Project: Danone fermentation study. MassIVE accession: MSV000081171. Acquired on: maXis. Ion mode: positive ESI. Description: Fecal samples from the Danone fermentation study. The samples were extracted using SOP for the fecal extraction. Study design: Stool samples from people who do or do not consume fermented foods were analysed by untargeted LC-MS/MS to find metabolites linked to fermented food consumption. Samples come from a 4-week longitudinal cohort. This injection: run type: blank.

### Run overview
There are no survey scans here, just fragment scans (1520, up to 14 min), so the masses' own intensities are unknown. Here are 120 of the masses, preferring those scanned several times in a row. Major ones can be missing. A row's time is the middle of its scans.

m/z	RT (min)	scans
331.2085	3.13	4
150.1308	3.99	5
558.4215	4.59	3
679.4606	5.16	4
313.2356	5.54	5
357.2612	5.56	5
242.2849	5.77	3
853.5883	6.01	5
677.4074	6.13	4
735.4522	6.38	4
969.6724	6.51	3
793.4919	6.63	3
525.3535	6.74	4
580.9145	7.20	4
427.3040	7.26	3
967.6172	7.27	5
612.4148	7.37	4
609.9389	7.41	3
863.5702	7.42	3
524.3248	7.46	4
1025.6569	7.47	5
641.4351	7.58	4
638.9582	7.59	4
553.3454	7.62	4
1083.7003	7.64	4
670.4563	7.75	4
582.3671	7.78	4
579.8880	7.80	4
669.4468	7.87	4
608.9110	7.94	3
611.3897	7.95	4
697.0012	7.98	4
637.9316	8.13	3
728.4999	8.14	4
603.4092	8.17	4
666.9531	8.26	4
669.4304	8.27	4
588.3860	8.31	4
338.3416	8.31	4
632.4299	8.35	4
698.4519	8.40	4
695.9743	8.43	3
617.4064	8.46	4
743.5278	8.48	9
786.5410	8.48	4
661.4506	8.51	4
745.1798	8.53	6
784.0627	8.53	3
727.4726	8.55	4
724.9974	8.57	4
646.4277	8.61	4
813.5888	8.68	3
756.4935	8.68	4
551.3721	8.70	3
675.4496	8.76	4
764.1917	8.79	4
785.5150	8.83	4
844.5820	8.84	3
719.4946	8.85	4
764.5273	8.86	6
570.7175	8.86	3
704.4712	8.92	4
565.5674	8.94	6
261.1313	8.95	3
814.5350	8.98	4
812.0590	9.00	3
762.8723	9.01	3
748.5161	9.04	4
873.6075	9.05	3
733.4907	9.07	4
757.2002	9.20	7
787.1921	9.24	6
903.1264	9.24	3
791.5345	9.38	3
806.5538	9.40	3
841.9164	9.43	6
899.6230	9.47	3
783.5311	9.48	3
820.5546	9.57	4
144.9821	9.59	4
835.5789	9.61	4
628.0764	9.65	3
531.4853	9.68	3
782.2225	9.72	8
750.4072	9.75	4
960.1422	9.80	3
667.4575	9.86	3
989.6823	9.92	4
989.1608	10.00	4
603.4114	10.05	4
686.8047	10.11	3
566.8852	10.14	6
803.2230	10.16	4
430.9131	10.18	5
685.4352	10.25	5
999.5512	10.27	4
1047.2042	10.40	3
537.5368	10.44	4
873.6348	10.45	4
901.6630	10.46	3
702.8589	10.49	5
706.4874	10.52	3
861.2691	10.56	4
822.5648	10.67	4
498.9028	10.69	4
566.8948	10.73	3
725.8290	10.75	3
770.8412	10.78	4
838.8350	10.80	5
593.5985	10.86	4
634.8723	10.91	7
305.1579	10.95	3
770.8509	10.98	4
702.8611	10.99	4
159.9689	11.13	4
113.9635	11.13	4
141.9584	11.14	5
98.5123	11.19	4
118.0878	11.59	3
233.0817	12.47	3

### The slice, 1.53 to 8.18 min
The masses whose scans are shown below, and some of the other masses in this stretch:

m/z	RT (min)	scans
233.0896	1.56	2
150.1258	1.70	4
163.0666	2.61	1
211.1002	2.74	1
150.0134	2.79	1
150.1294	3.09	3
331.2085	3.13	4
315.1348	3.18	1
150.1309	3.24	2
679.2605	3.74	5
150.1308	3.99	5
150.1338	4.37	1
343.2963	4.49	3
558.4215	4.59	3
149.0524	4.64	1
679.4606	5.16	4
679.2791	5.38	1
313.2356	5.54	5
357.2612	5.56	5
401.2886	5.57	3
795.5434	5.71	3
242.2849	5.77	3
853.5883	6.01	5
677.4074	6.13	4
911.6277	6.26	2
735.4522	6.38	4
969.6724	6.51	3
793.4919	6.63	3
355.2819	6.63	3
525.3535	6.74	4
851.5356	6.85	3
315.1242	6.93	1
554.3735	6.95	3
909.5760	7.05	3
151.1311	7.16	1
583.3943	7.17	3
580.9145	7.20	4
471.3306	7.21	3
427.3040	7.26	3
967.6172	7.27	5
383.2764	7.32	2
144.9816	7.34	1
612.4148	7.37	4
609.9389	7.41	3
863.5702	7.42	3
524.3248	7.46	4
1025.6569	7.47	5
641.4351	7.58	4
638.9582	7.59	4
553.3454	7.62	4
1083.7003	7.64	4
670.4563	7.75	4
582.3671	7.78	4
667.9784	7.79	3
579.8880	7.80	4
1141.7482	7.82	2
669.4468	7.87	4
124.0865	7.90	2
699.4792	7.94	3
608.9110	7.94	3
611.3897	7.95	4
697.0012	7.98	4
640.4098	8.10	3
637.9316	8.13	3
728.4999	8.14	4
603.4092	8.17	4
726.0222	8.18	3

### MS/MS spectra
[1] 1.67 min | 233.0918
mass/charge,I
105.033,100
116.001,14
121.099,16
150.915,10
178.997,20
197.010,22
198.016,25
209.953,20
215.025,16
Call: Ion formula probably C12H13N2O3+.

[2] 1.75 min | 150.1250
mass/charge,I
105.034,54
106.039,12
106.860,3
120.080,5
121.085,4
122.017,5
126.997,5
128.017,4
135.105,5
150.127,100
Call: Ion formula probably C10H16N+.

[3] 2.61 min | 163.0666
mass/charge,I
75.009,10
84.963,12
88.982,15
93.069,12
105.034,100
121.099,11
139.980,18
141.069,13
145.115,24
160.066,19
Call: Unknown.

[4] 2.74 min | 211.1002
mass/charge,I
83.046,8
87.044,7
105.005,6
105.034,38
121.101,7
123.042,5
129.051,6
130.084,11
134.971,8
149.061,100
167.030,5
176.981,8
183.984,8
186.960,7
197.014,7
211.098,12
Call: Small ions: 121.101 C9H13+.

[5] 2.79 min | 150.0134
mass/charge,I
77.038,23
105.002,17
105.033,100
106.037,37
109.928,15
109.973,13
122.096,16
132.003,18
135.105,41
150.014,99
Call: Losses from the precursor: H2O to 132.003. Small ions: 77.038 C6H5+.

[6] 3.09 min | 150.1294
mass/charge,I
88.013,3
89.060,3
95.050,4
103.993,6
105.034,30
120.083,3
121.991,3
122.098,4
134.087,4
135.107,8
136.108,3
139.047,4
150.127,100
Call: Losses from the precursor: C2H4 to 122.098.

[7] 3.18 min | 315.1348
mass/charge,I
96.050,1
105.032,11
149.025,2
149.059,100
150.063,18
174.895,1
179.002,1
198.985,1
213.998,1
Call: Candidate ion formulas, none certain: C17H19N2O4+, score 0.45.

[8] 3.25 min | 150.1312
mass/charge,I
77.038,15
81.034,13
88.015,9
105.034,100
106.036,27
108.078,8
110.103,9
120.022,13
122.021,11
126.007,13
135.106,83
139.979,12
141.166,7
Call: No annotation.

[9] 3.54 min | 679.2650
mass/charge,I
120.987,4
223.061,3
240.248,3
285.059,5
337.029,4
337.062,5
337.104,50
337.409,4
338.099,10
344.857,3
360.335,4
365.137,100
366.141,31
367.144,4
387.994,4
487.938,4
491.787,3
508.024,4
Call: Candidate ion formulas, none certain: C39H39N2O9+, score 0.09.

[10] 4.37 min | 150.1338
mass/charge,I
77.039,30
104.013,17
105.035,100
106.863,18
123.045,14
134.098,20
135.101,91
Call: Not annotated.

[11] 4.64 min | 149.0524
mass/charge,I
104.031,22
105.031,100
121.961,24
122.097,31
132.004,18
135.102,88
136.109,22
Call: Losses from the precursor: CH3NO to 104.031.

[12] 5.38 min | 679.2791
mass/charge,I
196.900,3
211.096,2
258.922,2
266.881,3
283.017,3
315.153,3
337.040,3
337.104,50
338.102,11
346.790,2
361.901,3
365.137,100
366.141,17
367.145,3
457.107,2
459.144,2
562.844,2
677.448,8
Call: Candidate ion formulas, none certain: C24H48N4O16P+, score 0.10.

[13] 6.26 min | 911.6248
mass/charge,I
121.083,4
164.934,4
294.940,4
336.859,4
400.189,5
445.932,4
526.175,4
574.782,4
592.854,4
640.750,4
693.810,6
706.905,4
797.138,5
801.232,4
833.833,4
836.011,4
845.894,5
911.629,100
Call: Ion formula probably C45H92NaO16+. This ion alone may not settle the call.

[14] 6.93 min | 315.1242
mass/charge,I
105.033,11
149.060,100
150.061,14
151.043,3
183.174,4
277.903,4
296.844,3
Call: Tentatively Diethylene glycol dibenzoate, O=C(OCCOCCOC(=O)c1ccccc1)c1ccccc1 (C18H18O5, [M+H]+).
Chance of each structure for C18H18O5 [M+H]+:
- Diethylene glycol dibenzoate, O=C(OCCOCCOC(=O)c1ccccc1)c1ccccc1 0.62
- other 0.38

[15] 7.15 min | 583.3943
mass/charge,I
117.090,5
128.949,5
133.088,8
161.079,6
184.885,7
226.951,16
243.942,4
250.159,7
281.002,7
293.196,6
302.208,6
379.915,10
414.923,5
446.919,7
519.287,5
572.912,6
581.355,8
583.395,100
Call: Ion formula probably C34H56NaO6+. This ion alone may not settle the call.

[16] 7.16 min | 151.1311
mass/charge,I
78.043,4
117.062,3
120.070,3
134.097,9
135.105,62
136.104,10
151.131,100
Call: Ion formula probably C10H16N+. The selected precursor is its M+1 isotope peak.

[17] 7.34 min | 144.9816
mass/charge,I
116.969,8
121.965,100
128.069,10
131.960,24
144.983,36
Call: Likely inorganic or metal-containing ion. This scan alone may not settle the call.

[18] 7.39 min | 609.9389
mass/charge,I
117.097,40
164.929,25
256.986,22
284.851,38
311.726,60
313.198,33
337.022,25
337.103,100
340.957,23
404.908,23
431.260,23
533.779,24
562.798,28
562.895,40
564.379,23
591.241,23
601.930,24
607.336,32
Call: Likely inorganic or metal-containing ion.

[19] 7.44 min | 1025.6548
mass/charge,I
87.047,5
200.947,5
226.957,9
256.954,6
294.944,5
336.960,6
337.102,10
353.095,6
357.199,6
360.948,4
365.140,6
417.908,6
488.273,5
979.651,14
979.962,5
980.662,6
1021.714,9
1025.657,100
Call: Losses from the precursor: CH2O2 to 979.651.

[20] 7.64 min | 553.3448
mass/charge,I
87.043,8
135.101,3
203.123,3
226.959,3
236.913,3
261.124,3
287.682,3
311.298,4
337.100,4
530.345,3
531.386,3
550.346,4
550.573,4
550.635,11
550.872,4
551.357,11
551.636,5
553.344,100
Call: Small ions: 135.101 C6H15O3+, 87.043 C4H7O2+.

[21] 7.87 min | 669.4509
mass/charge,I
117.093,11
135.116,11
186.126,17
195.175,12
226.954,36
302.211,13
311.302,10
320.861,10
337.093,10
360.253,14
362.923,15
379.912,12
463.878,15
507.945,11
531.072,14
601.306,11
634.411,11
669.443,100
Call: Losses from the precursor: H2O + NH3 to 634.411. Small ions: 135.116 C10H15+.

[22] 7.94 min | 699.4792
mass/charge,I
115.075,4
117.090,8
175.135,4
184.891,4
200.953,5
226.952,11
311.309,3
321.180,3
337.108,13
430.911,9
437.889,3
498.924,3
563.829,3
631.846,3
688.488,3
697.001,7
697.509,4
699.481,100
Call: Ion formula probably C40H68NaO8+. This ion alone may not settle the call.

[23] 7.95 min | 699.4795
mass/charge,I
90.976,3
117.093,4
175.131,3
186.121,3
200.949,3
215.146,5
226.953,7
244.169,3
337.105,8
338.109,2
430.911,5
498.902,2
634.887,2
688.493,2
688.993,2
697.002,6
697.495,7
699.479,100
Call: Ion formula probably C40H68NaO8+. This ion alone may not settle the call.

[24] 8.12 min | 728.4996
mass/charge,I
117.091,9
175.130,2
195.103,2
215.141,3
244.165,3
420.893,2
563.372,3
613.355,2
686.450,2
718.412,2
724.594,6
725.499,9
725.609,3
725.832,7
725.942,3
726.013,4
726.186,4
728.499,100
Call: Losses from the precursor: C3H6 to 686.450. Small ions: 117.091 C6H13O2+.

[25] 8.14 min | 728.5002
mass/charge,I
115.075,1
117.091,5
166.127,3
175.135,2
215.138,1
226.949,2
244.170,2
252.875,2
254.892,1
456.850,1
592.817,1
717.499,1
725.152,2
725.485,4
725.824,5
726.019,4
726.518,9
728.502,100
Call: Small ions: 117.091 C6H13O2+, 115.075 C6H11O2+.

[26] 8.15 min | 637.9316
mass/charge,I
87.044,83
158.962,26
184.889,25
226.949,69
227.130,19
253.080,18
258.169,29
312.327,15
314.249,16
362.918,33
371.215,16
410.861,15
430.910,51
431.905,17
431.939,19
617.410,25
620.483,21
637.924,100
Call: Small ions: 87.044 C4H7O2+.

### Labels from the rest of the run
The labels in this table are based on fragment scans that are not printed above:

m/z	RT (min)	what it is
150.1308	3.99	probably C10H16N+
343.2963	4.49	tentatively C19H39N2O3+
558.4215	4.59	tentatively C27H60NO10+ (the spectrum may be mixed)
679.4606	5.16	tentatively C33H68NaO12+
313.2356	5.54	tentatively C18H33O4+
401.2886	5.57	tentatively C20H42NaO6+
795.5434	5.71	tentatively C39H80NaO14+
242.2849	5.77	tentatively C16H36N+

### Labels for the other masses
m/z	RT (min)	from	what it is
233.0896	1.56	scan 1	tentatively C12H13N2O3+
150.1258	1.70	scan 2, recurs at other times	tentatively C10H16N+ (perhaps background, or a peak's tail)
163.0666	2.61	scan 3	unlabelled
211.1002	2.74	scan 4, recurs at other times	unlabelled (perhaps background, or a peak's tail)
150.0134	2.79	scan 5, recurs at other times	unlabelled (perhaps background, or a peak's tail)
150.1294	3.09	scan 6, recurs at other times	unlabelled (perhaps background, or a peak's tail)
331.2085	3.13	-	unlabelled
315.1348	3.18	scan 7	unlabelled
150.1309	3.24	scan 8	unlabelled
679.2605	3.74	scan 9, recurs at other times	unlabelled (perhaps background, or a peak's tail)
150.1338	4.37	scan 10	unlabelled
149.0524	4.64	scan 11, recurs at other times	unlabelled (perhaps background, or a peak's tail)
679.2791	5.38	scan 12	unlabelled
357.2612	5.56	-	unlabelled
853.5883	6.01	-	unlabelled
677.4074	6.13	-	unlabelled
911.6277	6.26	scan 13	tentatively C45H92NaO16+
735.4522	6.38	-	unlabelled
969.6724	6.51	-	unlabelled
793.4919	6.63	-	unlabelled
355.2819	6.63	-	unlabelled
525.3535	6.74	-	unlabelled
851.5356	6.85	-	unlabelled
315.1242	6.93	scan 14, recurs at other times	tentatively Diethylene glycol dibenzoate, C18H18O5 [M+H]+, usually a lab contaminant (perhaps background, or a peak's tail)
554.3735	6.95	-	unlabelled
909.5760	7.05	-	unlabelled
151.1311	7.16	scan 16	perhaps an isotope peak of C10H16N+
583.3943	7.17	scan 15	tentatively C34H56NaO6+
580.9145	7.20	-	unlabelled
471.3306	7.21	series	likely a PEG-type polymer or detergent, in a series 44.026 Da apart in neutral mass
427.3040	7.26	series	likely a PEG-type polymer or detergent, in a series 44.026 Da apart in neutral mass
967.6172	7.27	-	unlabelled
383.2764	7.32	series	likely a PEG-type polymer or detergent, in a series 44.026 Da apart in neutral mass
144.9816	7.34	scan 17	probably an inorganic or metal-containing ion
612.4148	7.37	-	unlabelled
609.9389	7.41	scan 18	probably an inorganic or metal-containing ion
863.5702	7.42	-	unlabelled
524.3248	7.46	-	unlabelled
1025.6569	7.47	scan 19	unlabelled
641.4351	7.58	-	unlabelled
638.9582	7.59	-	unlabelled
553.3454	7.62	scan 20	unlabelled
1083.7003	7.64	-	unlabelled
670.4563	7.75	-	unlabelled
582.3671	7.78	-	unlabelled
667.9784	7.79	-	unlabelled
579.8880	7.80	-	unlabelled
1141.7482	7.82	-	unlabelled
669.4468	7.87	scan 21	unlabelled
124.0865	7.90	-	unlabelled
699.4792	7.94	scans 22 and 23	tentatively C40H68NaO8+
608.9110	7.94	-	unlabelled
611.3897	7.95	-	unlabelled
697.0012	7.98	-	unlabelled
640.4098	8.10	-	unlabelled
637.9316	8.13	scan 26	unlabelled
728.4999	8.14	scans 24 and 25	unlabelled
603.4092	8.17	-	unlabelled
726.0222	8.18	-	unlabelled